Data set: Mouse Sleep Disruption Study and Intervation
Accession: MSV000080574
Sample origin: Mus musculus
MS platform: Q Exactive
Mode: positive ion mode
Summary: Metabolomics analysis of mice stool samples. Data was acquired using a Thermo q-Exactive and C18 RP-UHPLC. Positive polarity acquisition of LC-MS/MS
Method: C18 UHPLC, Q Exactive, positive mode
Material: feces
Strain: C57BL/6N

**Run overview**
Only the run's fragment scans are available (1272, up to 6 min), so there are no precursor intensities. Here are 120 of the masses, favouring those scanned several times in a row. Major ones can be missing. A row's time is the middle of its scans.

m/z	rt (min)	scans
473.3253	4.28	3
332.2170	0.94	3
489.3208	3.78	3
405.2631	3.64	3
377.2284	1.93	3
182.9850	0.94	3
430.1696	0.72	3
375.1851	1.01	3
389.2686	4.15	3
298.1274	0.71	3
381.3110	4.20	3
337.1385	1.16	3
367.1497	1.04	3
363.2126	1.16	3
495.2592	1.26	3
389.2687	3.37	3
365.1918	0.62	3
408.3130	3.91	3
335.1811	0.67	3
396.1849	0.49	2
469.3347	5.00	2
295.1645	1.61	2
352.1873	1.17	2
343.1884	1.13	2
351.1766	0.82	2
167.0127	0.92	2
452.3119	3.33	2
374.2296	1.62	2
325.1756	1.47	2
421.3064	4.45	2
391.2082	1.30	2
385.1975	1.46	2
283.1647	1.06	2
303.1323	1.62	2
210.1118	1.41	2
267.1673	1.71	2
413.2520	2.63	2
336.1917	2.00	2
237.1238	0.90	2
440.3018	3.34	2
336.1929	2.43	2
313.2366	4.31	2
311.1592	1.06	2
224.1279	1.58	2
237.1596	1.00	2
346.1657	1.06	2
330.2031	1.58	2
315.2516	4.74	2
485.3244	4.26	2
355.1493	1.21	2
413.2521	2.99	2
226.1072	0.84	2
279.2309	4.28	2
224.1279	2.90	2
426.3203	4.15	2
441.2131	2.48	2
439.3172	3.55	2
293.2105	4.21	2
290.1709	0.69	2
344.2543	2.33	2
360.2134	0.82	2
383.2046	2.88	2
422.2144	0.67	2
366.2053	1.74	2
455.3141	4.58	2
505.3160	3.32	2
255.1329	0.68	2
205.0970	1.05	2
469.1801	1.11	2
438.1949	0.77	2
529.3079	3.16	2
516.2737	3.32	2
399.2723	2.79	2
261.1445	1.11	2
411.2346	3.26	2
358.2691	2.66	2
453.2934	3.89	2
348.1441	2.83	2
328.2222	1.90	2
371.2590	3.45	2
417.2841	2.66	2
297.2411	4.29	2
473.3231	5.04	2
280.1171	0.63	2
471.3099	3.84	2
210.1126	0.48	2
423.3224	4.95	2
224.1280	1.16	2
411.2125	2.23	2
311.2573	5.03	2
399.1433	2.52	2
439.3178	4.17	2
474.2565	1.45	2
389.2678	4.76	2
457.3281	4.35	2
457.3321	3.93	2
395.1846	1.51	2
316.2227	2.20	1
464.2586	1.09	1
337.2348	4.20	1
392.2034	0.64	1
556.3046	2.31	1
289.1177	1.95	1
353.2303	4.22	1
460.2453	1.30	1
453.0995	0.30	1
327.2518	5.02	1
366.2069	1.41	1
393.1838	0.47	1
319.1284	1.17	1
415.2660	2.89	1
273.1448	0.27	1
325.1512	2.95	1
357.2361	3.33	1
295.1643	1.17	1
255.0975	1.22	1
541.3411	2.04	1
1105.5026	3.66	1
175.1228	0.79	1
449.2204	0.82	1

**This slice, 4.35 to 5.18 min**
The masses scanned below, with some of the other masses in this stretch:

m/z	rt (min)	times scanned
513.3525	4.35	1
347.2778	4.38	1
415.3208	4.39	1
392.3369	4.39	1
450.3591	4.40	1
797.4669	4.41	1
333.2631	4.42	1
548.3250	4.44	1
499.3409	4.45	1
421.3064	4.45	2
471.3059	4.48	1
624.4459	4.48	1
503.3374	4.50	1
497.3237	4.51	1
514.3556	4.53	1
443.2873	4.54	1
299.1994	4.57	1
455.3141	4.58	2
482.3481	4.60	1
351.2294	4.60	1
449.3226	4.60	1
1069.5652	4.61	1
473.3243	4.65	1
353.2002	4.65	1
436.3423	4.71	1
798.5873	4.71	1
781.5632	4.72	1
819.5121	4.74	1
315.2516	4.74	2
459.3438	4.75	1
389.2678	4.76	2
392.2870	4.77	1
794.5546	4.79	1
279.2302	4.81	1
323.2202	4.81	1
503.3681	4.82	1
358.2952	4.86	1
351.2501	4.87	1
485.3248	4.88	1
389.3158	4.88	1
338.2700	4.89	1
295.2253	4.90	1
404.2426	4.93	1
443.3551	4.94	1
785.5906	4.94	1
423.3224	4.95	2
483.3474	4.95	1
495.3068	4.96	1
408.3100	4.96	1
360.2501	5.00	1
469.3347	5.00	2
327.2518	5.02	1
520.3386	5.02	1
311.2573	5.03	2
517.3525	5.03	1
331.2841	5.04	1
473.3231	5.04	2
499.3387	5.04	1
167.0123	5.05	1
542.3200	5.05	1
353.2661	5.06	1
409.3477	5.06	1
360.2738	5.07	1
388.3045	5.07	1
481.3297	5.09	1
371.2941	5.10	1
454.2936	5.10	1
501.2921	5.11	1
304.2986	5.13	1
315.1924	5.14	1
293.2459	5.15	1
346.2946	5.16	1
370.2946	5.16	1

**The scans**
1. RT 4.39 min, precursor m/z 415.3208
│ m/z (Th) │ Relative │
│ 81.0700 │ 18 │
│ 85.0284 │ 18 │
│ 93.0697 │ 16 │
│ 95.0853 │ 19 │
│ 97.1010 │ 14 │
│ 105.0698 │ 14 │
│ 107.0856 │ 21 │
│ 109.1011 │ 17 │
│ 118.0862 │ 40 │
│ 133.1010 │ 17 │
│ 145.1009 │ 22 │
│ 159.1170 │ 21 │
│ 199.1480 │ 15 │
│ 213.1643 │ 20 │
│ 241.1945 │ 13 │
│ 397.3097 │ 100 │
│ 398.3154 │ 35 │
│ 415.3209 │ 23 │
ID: Likely trihydroxycholestanoic acid, CC(CCCC(C)C1CCC2C3C(O)CC4CC(O)CCC4(C)C3CC(O)C12C)C(=O)O or a close isomer (C27H46O5, [M+H-2H2O]+). Confidence 0.81.
Possible structures for C27H46O5 [M+H-2H2O]+ (probability): trihydroxycholestanoic acid, CC(CCCC(C)C1CCC2C3C(O)CC4CC(O)CCC4(C)C3CC(O)C12C)C(=O)O, p=0.20 | CC(CCCC(C)C1CC(O)C2C3C(O)CC4CC(O)CCC4(C)C3CCC12C)C(=O)O, p=0.06 | CCC1C(O)C2C(CC(O)C3(C)C(C(C)CC(C)C(=O)O)CCC23)C2(C)CCC(O)CC12, p=0.04 | none of these, p=0.70
Fragment ions: 81.0700 C6H9+ | 85.0284 C4H5O2+ | 93.0697 C7H9+ | 95.0853 C7H11+ | 97.1010 C7H13+ | 105.0698 C8H9+ | 107.0856 C8H11+ | 109.1011 C8H13+ | 133.1010 C10H13+ | 145.1009 C11H13+ | 159.1170 C12H15+ | 199.1480 C15H19+ | 213.1643 C16H21+ | 241.1945 C18H25+ | 397.3097 C27H41O2+ (loss of H2O) | 415.3209 C27H43O3+ (precursor)

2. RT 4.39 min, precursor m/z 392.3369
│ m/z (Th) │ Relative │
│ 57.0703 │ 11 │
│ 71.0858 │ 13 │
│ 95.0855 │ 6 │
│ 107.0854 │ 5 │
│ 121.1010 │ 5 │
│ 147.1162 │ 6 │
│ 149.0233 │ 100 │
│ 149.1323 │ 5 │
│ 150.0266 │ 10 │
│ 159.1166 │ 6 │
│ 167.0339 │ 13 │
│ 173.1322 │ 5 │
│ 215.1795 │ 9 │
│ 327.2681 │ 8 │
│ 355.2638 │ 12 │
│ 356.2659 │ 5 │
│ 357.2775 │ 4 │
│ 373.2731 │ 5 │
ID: Small ions: 173.1322 C13H17+, 159.1166 C12H15+, 147.1162 C11H15+, 107.0854 C8H11+, 95.0855 C7H11+, 71.0858 C5H11+, 57.0703 C4H9+.

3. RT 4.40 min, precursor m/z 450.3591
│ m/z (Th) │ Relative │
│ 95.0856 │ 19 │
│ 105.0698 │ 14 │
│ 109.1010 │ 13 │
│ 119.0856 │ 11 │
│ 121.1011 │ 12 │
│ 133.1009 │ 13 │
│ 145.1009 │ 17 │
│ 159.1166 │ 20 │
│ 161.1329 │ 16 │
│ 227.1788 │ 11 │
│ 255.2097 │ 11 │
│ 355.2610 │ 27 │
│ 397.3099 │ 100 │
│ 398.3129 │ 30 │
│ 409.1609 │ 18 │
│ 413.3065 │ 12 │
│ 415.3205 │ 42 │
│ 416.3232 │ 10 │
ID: Ion C27H48NO4+, likely [M+NH4]+ of C27H44O4; structure open. Confidence 0.89. Class: Steroids and steroid derivatives.
Possible structures for C27H44O4 [M+NH4]+ (probability): 3beta,7alpha-Dihydroxy-5-cholestenoate, CC(CCCC(C)C1CCC2C3C(O)C=C4CC(O)CCC4(C)C3CCC12C)C(=O)O, p=0.17 | CC(CCCC(C)C1CCC2C3=CCC4CC(O)CCC4(C)C3CC(O)C21C)C(=O)O (in silico), p=0.03 | none of these, p=0.80
Fragment ions: 95.0856 C7H11+ | 105.0698 C8H9+ | 109.1010 C8H13+ | 119.0856 C9H11+ | 121.1011 C9H13+ | 133.1009 C10H13+ | 145.1009 C11H13+ | 159.1166 C12H15+ | 161.1329 C12H17+ | 227.1788 C17H23+ | 355.2610 C24H35O2+ | 397.3099 C27H41O2+ (loss of 2 H2O + NH3) | 415.3205 C27H43O3+ (loss of H2O + NH3)

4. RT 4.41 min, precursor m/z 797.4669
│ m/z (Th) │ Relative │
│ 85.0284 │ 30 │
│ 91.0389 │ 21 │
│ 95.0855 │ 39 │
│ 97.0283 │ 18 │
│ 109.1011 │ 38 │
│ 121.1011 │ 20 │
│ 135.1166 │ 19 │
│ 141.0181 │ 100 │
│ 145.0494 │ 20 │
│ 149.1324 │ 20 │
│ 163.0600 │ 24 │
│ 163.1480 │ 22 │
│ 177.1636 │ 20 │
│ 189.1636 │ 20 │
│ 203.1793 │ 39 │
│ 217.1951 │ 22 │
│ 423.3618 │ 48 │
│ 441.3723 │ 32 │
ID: Tentatively Soyasaponin III, CC1(C)CC(O)C2(C)CCC3(C)C(=CCC4C5(C)CCC(OC6OC(C(=O)O)C(O)C(O)C6OC6OC(CO)C(O)C(O)C6O)C(C)(CO)C5CCC43C)C2C1 or a related isomer (C42H68O14, [M+H]+). Confidence 0.52.
Possible structures for C42H68O14 [M+H]+ (probability): Soyasaponin III, CC1(C)CC(O)C2(C)CCC3(C)C(=CCC4C5(C)CCC(OC6OC(C(=O)O)C(O)C(O)C6OC6OC(CO)C(O)C(O)C6O)C(C)(CO)C5CCC43C)C2C1, p=0.29 | none of these, p=0.71
Fragment ions: 85.0284 C4H5O2+ | 91.0389 C3H7O3+ | 95.0855 C7H11+ | 97.0283 C5H5O2+ | 109.1011 C8H13+ | 121.1011 C9H13+ | 135.1166 C10H15+ | 141.0181 C6H5O4+ | 145.0494 C6H9O4+ | 149.1324 C11H17+ | 163.0600 C6H11O5+ | 163.1480 C12H19+ | 177.1636 C13H21+ | 189.1636 C14H21+ | 203.1793 C15H23+ | 217.1951 C16H25+ | 423.3618 C30H47O+ | 441.3723 C30H49O2+

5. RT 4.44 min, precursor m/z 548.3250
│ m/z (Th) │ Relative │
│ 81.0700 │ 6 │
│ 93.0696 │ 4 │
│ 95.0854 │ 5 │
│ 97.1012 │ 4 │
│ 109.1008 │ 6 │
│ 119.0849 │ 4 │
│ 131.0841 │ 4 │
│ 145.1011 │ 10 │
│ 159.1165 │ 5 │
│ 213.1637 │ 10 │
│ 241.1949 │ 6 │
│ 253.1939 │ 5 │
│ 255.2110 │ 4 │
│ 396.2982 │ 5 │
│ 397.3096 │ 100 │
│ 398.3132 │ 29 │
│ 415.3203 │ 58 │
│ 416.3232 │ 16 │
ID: Ion C27H50NO8S+, likely [M+NH4]+ of C27H46O8S; structure open.

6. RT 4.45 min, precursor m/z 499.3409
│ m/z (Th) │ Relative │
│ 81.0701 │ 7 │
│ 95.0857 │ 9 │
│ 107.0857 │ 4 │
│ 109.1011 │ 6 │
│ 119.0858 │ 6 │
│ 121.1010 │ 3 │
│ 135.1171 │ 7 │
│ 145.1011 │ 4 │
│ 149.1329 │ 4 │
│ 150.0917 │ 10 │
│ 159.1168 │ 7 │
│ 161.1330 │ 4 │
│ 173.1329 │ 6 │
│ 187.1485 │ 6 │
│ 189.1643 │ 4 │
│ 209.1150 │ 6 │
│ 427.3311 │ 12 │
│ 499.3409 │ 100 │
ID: Small ions: 173.1329 C13H17+, 161.1330 C12H17+, 159.1168 C12H15+, 149.1329 C11H17+, 145.1011 C11H13+, 135.1171 C10H15+, 121.1010 C9H13+, 119.0858 C9H11+, 109.1011 C8H13+, 107.0857 C8H11+, 95.0857 C7H11+, 81.0701 C6H9+.

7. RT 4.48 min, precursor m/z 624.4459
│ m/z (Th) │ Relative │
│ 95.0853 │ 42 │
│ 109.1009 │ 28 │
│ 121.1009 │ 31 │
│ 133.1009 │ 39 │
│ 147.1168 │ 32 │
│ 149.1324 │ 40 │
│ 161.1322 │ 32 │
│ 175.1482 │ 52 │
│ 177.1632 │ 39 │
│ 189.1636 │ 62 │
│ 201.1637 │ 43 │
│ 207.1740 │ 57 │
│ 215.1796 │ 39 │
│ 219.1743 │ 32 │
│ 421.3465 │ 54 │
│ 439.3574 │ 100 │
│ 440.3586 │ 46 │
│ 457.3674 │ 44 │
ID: Ion C35H62NO8+, likely [M+NH4]+ of C35H58O8; structure open. Confidence 0.99. Class: Prenol lipids.
Possible structures for C35H58O8 [M+NH4]+ (probability): CC1(C)CC2C3=CCC4C5(C)CCC(O)C(C)(CO)C5CCC4(C)C3(C)CCC2(C)C(OC2OCC(O)C(O)C2O)C1O, p=0.13 | CC1(C)CC2C3=CCC4C5(C)CCC(O)C(C)(CO)C5CCC4(C)C3(C)CCC2(C)C(O)C1OC1OCC(O)C(O)C1O, p=0.05 | none of these, p=0.82
Fragment ions: 95.0853 C7H11+ | 109.1009 C8H13+ | 121.1009 C9H13+ | 133.1009 C10H13+ | 147.1168 C11H15+ | 149.1324 C11H17+ | 161.1322 C12H17+ | 175.1482 C13H19+ | 177.1632 C13H21+ | 189.1636 C14H21+ | 201.1637 C15H21+ | 207.1740 C14H23O+ | 215.1796 C16H23+ | 219.1743 C15H23O+ | 457.3674 C30H49O3+

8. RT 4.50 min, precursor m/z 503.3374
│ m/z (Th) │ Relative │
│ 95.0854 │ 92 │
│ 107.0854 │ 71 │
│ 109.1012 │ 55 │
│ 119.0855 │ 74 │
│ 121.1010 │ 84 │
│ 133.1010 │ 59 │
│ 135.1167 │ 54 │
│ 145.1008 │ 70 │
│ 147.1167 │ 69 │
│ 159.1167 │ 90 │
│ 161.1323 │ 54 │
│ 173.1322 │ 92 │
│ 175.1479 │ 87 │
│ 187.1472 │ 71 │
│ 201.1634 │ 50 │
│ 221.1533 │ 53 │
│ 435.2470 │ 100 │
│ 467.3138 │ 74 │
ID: The ion is C30H47O6+. Confidence 1.00.
Fragment ions: 95.0854 C7H11+ | 107.0854 C8H11+ | 109.1012 C8H13+ | 119.0855 C9H11+ | 121.1010 C9H13+ | 133.1010 C10H13+ | 135.1167 C10H15+ | 145.1008 C11H13+ | 147.1167 C11H15+ | 159.1167 C12H15+ | 161.1323 C12H17+ | 173.1322 C13H17+ | 175.1479 C13H19+ | 187.1472 C14H19+ | 201.1634 C15H21+ | 221.1533 C14H21O2+ | 467.3138 C30H43O4+ (loss of 2 H2O)

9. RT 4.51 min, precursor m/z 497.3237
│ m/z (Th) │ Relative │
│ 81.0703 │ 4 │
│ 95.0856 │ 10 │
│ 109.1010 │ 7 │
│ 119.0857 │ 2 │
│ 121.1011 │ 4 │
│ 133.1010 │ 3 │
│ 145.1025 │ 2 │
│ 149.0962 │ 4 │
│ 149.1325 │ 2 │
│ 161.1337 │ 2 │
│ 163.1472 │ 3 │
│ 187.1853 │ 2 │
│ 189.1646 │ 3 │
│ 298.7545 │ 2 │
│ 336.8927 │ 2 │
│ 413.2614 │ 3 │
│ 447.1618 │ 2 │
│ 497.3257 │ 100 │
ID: Ion C29H46NaO5+, likely [M+Na]+ of C29H46O5; structure open. A better scan would help confirm this. Confidence 0.72.
Fragment ions: 81.0703 C6H9+ | 95.0856 C7H11+ | 109.1010 C8H13+ | 119.0857 C9H11+ | 121.1011 C9H13+ | 133.1010 C10H13+ | 149.0962 C10H13O+ | 149.1325 C11H17+ | 163.1472 C12H19+ | 189.1646 C14H21+ | 497.3257 C29H46NaO5+ (precursor)

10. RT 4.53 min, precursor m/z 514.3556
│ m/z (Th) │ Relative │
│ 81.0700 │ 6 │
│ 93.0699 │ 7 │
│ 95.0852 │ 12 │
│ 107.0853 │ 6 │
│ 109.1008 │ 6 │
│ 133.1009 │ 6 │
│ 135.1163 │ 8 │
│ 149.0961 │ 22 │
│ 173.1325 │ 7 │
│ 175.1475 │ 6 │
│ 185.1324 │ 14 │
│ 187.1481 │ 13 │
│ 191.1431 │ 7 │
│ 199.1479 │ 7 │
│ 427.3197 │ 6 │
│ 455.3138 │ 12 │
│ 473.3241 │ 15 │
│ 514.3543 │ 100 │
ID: Best ion formula, uncertain: C28H52NO5S+. A better scan would help confirm this. Confidence 0.77.
Fragment ions: 81.0700 C6H9+ | 93.0699 C7H9+ | 95.0852 C7H11+ | 107.0853 C8H11+ | 109.1008 C8H13+ | 133.1009 C10H13+ | 135.1163 C10H15+ | 149.0961 C10H13O+ | 173.1325 C13H17+ | 175.1475 C13H19+ | 185.1324 C14H17+ | 187.1481 C14H19+ | 191.1431 C13H19O+ | 199.1479 C15H19+ | 427.3197 C28H43O3+ | 514.3543 C28H52NO5S+ (precursor)

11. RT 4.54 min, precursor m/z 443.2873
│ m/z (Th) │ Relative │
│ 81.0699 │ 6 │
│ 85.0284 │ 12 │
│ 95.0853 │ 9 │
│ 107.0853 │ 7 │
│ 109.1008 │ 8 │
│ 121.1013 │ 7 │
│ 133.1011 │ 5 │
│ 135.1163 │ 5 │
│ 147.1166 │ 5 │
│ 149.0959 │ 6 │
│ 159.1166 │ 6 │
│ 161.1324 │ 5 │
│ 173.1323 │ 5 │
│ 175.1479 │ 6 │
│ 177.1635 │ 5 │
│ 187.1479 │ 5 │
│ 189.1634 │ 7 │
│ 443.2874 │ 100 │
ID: Ion C24H40N2NaO4+, likely [M+Na]+ of C24H40N2O4; structure open. Another ion of the same compound would help confirm this. Confidence 0.76.
Fragment ions: 81.0699 C6H9+ | 85.0284 C4H5O2+ | 95.0853 C7H11+ | 107.0853 C8H11+ | 109.1008 C8H13+ | 121.1013 C9H13+ | 133.1011 C10H13+ | 135.1163 C10H15+ | 147.1166 C11H15+ | 149.0959 C10H13O+ | 159.1166 C12H15+ | 161.1324 C12H17+ | 173.1323 C13H17+ | 175.1479 C13H19+ | 177.1635 C13H21+ | 187.1479 C14H19+ | 189.1634 C14H21+ | 443.2874 C24H40N2NaO4+ (precursor)

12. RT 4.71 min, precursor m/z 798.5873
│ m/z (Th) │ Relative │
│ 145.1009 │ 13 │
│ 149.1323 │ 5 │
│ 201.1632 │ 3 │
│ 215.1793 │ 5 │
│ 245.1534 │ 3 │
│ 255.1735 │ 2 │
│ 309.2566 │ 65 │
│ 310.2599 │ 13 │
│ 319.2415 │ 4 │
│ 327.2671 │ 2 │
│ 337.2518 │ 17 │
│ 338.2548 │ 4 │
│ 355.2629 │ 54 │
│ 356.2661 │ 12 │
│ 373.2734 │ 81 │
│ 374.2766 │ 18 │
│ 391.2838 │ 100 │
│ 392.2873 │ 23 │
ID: Likely 12-Ketolithocholic acid, CC(CCC(=O)O)C1CCC2C3CCC4CC(O)CCC4(C)C3CC(=O)C12C or a close isomer (C24H38O4, [2M+NH4]+). Confidence 0.78. Class: Steroids and steroid derivatives. Another ion of the same compound would help confirm this.
Fragment ions: 145.1009 C11H13+ | 149.1323 C11H17+ | 215.1793 C16H23+ | 309.2566 C23H33+ | 337.2518 C24H33O+ | 355.2629 C24H35O2+ | 373.2734 C24H37O3+ | 391.2838 C24H39O4+

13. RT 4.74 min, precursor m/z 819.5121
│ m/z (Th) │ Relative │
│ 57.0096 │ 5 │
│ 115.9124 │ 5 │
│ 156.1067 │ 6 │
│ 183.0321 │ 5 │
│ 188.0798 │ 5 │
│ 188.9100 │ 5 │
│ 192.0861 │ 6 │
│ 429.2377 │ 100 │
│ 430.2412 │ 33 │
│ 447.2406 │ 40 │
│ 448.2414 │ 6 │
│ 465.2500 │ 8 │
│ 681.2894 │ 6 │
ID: Comes out with scan 12, and the two masses fit one molecule, C24H38O4, as [2M+NH4]+ there and [2M+K]+ here. That would make the ion C48H76KO8+.
Fragment ions: 429.2377 C24H38KO4+ | 447.2406 C25H35O7+ | 465.2500 C25H37O8+

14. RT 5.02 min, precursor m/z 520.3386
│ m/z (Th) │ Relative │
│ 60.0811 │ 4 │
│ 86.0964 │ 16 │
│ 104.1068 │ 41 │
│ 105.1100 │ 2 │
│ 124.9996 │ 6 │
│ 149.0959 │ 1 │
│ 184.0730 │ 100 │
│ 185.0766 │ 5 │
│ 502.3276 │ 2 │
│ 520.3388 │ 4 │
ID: lysophosphatidylcholine; LPC 18:2; C26H50NO7P; [M+H]+.
Fragment ions: 60.0811 C3H10N+ | 86.0964 C5H12N+ | 104.1068 C5H14NO+ | 124.9996 C2H6O4P+ | 184.0730 C5H15NO4P+ | 520.3388 C26H51NO7P+ (precursor)

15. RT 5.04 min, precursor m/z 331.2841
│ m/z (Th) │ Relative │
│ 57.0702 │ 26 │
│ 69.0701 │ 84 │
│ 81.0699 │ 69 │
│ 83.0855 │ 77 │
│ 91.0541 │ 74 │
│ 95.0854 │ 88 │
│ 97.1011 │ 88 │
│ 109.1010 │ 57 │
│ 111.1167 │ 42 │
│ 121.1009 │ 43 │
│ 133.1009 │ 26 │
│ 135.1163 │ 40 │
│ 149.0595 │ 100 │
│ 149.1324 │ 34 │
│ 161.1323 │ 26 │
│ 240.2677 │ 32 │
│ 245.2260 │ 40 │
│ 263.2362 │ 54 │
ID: Ion C19H39O4+, likely [M+H]+ of C19H38O4; structure open. Confidence 0.98. Class: Fatty Acyls.
Possible structures for C19H38O4 [M+H]+ (probability): methyl 9,18-dihydroxyoctadecanoate, COC(=O)CCCCCCCC(O)CCCCCCCCCO, p=0.14 | methyl 10,18-dihydroxyoctadecanoate, COC(=O)CCCCCCCCC(O)CCCCCCCCO, p=0.13 | methyl 9,10-dihydroxyoctadecanoate, CCCCCCCCC(O)C(O)CCCCCCCC(=O)OC, p=0.04 | none of these, p=0.69
Fragment ions: 57.0702 C4H9+ | 69.0701 C5H9+ | 81.0699 C6H9+ | 83.0855 C6H11+ | 91.0541 C7H7+ | 95.0854 C7H11+ | 97.1011 C7H13+ | 109.1010 C8H13+ | 111.1167 C8H15+ | 121.1009 C9H13+ | 133.1009 C10H13+ | 135.1163 C10H15+ | 149.1324 C11H17+ | 161.1323 C12H17+ | 245.2260 C18H29+ | 263.2362 C18H31O+

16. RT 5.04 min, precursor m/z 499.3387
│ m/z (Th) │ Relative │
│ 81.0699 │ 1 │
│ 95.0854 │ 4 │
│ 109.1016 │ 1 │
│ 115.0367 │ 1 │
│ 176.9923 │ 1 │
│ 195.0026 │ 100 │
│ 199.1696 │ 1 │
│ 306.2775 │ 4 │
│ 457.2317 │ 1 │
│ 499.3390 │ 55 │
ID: Best ion formula, uncertain: C31H47O5+. A better scan would help confirm this. Much of the strong signal is not assigned to this ion.

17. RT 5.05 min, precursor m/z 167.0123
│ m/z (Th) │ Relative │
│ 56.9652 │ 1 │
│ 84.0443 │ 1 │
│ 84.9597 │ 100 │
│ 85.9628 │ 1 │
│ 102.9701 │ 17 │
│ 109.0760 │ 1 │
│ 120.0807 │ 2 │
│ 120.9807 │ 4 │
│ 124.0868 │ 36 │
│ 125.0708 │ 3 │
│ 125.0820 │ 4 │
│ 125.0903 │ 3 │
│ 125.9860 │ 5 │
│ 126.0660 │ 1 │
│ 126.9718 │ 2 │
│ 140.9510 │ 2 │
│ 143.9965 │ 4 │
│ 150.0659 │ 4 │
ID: Likely calcium adduct ion: CaC5H7N2O2+. Confidence 0.89.

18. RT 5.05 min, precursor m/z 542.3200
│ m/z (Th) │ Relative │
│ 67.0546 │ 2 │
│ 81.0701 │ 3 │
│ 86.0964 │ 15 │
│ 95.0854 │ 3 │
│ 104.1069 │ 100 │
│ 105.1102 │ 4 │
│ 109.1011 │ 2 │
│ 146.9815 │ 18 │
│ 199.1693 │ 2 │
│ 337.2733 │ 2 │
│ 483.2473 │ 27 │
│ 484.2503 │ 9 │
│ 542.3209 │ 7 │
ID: Comes out with scan 14, and the two masses fit one molecule, C26H50NO7P, as [M+H]+ there and [M+Na]+ here. That would make the ion C26H50NNaO7P+.
Fragment ions: 86.0964 C5H12N+ | 104.1069 C5H14NO+ | 146.9815 C2H5NaO4P+ | 483.2473 C23H41NaO7P+ (loss of C3H9N) | 542.3209 C26H50NNaO7P+ (precursor)

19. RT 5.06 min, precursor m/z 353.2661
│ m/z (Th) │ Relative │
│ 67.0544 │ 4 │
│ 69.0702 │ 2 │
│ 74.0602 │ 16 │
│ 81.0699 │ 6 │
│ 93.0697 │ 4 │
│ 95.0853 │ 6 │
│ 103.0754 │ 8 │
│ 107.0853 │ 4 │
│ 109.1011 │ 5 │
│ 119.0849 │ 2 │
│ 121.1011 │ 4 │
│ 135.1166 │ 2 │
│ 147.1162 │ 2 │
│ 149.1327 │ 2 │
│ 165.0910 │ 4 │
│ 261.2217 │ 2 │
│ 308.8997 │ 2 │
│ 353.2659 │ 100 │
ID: Comes out with scan 15, and the two masses fit one molecule, C19H38O4, as [M+H]+ there and [M+Na]+ here. The ion is then C19H38NaO4+.
Fragment ions: 67.0544 C5H7+ | 69.0702 C5H9+ | 81.0699 C6H9+ | 93.0697 C7H9+ | 95.0853 C7H11+ | 103.0754 C5H11O2+ | 107.0853 C8H11+ | 109.1011 C8H13+ | 119.0849 C9H11+ | 121.1011 C9H13+ | 135.1166 C10H15+ | 147.1162 C11H15+ | 149.1327 C11H17+ | 261.2217 C18H29O+ | 353.2659 C19H38NaO4+ (precursor)

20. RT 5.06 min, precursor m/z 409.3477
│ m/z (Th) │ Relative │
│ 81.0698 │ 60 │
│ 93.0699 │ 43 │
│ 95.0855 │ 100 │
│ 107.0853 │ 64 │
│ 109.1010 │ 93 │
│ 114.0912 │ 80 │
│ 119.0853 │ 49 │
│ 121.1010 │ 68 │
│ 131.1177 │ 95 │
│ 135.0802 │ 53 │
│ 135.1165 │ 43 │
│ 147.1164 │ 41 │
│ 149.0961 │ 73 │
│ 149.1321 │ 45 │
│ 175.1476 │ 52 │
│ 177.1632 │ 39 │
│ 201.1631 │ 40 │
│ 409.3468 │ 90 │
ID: Small ions: 149.1321 C11H17+, 147.1164 C11H15+, 135.1165 C10H15+, 121.1010 C9H13+, 119.0853 C9H11+, 109.1010 C8H13+, 107.0853 C8H11+, 95.0855 C7H11+, 93.0699 C7H9+, 81.0698 C6H9+.

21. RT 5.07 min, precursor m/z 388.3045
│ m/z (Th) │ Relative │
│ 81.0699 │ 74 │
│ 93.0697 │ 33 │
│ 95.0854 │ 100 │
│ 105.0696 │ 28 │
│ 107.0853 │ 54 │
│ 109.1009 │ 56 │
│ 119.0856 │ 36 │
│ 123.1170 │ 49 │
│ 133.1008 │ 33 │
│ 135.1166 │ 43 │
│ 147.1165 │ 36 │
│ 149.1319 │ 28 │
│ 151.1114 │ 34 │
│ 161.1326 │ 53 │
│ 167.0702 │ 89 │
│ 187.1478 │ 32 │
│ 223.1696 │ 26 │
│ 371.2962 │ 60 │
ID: Candidate ion formulas, none certain: C21H42NO5+, score 0.53. Assuming C21H42NO5+: peaks explained: 187.1478 C14H19+, 167.0702 C9H11O3+, 161.1326 C12H17+, 151.1114 C10H15O+, 149.1319 C11H17+, 147.1165 C11H15+, 135.1166 C10H15+, 133.1008 C10H13+, 123.1170 C9H15+, 119.0856 C9H11+, 109.1009 C8H13+, 107.0853 C8H11+, 105.0696 C8H9+, 95.0854 C7H11+, 93.0697 C7H9+, 81.0699 C6H9+.

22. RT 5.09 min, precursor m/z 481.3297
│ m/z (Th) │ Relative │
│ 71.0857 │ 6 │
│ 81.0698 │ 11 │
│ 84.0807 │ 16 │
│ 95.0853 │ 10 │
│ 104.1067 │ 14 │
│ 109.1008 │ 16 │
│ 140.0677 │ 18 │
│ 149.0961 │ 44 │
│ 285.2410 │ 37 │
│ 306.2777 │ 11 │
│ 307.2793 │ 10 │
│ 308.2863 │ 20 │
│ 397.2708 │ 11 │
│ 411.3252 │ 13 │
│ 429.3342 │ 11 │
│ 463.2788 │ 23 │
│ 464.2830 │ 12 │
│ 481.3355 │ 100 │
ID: Small ions: 109.1008 C8H13+, 104.1067 C5H14NO+, 95.0853 C7H11+, 84.0807 C5H10N+, 81.0698 C6H9+, 71.0857 C5H11+. Possible markers: 104.1067 (choline), 84.0807 (lysine or pipecolate immonium).

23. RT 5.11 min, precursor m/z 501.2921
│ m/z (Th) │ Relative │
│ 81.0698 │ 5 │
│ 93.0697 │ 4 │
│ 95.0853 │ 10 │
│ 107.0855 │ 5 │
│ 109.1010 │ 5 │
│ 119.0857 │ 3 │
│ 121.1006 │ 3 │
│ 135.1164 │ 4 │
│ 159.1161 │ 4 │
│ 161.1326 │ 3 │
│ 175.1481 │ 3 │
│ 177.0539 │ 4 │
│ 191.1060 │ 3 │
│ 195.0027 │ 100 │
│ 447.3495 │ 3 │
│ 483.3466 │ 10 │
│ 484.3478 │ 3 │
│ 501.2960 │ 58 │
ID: Small ions: 109.1010 C8H13+, 95.0853 C7H11+, 81.0698 C6H9+.

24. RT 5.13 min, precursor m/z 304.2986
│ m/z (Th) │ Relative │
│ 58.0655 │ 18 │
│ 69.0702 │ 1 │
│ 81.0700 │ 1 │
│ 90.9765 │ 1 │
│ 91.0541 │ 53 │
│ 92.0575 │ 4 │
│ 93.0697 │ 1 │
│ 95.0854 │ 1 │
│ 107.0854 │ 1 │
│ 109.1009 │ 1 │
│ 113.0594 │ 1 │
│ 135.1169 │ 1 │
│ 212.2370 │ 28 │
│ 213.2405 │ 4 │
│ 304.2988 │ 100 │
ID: Likely Benzododecinium, CCCCCCCCCCCC[N+](C)(C)Cc1ccccc1 or a close isomer (C21H38N, [M]+). Confidence 0.83. Class: Benzene and substituted derivatives.
Fragment ions: 58.0655 C3H8N+ | 91.0541 C7H7+ | 212.2370 C14H30N+ (loss of C7H8) | 304.2988 C21H38N+ (precursor)

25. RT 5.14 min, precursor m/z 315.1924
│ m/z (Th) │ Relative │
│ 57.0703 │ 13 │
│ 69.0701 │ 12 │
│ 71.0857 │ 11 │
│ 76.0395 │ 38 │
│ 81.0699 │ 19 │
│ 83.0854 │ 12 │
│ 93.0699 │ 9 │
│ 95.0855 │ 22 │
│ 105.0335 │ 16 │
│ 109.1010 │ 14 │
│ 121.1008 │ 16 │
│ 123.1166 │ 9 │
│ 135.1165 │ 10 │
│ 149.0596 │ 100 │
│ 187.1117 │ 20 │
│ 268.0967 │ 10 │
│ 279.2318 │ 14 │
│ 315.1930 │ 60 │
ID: Ion C20H27O3+, likely [M+H]+ of C20H26O3; structure open. Confidence 0.83.
Possible structures for C20H26O3 [M+H]+ (probability): CC(C)c1ccc2c(c1)C(=O)CC1C(C)(C(=O)O)CCCC21C, p=0.15 | CC(C)c1ccc2c(c1)C(=O)CC1C(C)(OC=O)CCCC21C, p=0.05 | none of these, p=0.80
Fragment ions: 57.0703 C4H9+ | 69.0701 C5H9+ | 71.0857 C5H11+ | 81.0699 C6H9+ | 83.0854 C6H11+ | 93.0699 C7H9+ | 95.0855 C7H11+ | 105.0335 C7H5O+ | 109.1010 C8H13+ | 121.1008 C9H13+ | 123.1166 C9H15+ | 135.1165 C10H15+ | 149.0596 C9H9O2+ | 187.1117 C13H15O+ | 315.1930 C20H27O3+ (precursor)

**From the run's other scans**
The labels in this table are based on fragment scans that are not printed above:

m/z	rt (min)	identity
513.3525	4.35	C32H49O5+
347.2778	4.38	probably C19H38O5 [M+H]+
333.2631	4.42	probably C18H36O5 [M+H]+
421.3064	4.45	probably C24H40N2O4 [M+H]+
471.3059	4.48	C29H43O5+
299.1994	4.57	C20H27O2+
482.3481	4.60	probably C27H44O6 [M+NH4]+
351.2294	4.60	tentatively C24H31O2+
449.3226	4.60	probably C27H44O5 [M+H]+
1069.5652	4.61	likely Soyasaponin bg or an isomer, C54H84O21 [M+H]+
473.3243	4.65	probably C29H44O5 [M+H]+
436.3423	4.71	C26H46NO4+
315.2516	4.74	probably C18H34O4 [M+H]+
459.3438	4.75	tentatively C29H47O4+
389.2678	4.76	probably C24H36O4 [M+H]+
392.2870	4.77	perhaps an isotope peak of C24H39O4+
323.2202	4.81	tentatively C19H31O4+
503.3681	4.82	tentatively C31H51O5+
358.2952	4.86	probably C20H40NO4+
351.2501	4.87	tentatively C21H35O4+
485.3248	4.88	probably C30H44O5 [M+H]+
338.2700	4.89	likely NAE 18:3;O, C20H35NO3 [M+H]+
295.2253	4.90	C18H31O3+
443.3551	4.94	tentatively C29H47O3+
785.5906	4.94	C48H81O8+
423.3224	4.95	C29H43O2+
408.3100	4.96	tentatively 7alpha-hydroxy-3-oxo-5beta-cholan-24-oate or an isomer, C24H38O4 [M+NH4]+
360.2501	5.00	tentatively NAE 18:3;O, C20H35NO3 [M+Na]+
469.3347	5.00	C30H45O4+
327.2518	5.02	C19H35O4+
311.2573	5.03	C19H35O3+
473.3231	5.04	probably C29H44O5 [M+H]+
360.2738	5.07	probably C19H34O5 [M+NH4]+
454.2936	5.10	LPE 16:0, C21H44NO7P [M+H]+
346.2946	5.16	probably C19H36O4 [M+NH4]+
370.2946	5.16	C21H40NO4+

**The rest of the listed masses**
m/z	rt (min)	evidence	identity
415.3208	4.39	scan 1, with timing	likely trihydroxycholestanoic acid or an isomer, C27H46O5 [M+H-2H2O]+, though it may just be [M+H-H2O]+ of the molecule that gives 450.3591 (C27H44O4)
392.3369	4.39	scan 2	unknown
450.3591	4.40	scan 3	probably C27H44O4 [M+NH4]+
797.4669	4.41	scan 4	tentatively Soyasaponin III or an isomer, C42H68O14 [M+H]+
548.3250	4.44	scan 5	probably C27H46O8S [M+NH4]+
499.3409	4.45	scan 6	unknown
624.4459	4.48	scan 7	probably C35H58O8 [M+NH4]+
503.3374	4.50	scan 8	C30H47O6+
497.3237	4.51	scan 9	probably C29H46O5 [M+Na]+
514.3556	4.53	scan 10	tentatively C28H52NO5S+
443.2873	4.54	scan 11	probably C24H40N2O4 [M+Na]+
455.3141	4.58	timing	probably [M+H-H2O]+ of the molecule that gives 473.3243 (C29H44O5)
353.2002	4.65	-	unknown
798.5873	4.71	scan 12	likely 12-Ketolithocholic acid or an isomer, C24H38O4 [2M+NH4]+
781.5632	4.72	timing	probably [2M+H]+ of the molecule that gives 798.5873 (likely 12-Ketolithocholic acid or an isomer)
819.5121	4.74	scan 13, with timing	probably [2M+K]+ of the molecule that gives 798.5873 (likely 12-Ketolithocholic acid or an isomer)
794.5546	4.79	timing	probably [2M+NH4]+ of the molecule that gives 389.2678 (C24H36O4)
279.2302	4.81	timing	probably [M+H-2H2O]+ of the molecule that gives 315.2516 (C18H34O4)
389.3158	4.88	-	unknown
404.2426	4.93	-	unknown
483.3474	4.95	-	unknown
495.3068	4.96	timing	probably [M+Na]+ of the molecule that gives 473.3231 (C29H44O5)
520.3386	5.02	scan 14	LPC 18:2, C26H50NO7P [M+H]+
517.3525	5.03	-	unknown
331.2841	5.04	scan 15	probably C19H38O4 [M+H]+
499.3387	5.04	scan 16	tentatively C31H47O5+ (the spectrum may be mixed)
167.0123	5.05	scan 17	probably a calcium adduct ion
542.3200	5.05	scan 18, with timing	probably [M+Na]+ of the molecule that gives 520.3386 (LPC 18:2)
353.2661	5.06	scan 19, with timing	probably [M+Na]+ of the molecule that gives 331.2841 (C19H38O4)
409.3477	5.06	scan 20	unknown
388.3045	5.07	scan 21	unknown
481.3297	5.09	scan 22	unknown
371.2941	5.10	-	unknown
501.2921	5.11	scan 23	unknown
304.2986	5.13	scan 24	likely Benzododecinium or an isomer, C21H38N [M]+, usually a lab contaminant
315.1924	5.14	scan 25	probably C20H26O3 [M+H]+
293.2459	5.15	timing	probably [M+H-2H2O]+ of the molecule that gives 346.2946 (C19H36O4)

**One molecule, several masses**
- At 4.65 min, 2 masses probably come from one molecule, C29H44O5: 473.3243 [M+H]+ and 455.3141 [M+H-H2O]+.
- At 4.71 min, 3 masses probably come from one molecule, likely 12-Ketolithocholic acid or an isomer (C24H38O4): 798.5873 [2M+NH4]+, 781.5632 [2M+H]+ and 819.5121 [2M+K]+.
- At 4.74 min, 2 masses probably come from one molecule, C18H34O4: 315.2516 [M+H]+ and 279.2302 [M+H-2H2O]+.
- At 4.76 min, 2 masses probably come from one molecule, C24H36O4: 389.2678 [M+H]+ and 794.5546 [2M+NH4]+.
- At 5.02 min, 2 masses probably come from one molecule, LPC 18:2 (C26H50NO7P): 520.3386 [M+H]+ and 542.3200 [M+Na]+.
- At 5.04 min, 2 masses probably come from one molecule, C19H38O4: 331.2841 [M+H]+ and 353.2661 [M+Na]+.
- At 5.04 min, 2 masses probably come from one molecule, C29H44O5: 473.3231 [M+H]+ and 495.3068 [M+Na]+.
- At 5.16 min, 2 masses probably come from one molecule, C19H36O4: 346.2946 [M+NH4]+ and 293.2459 [M+H-2H2O]+.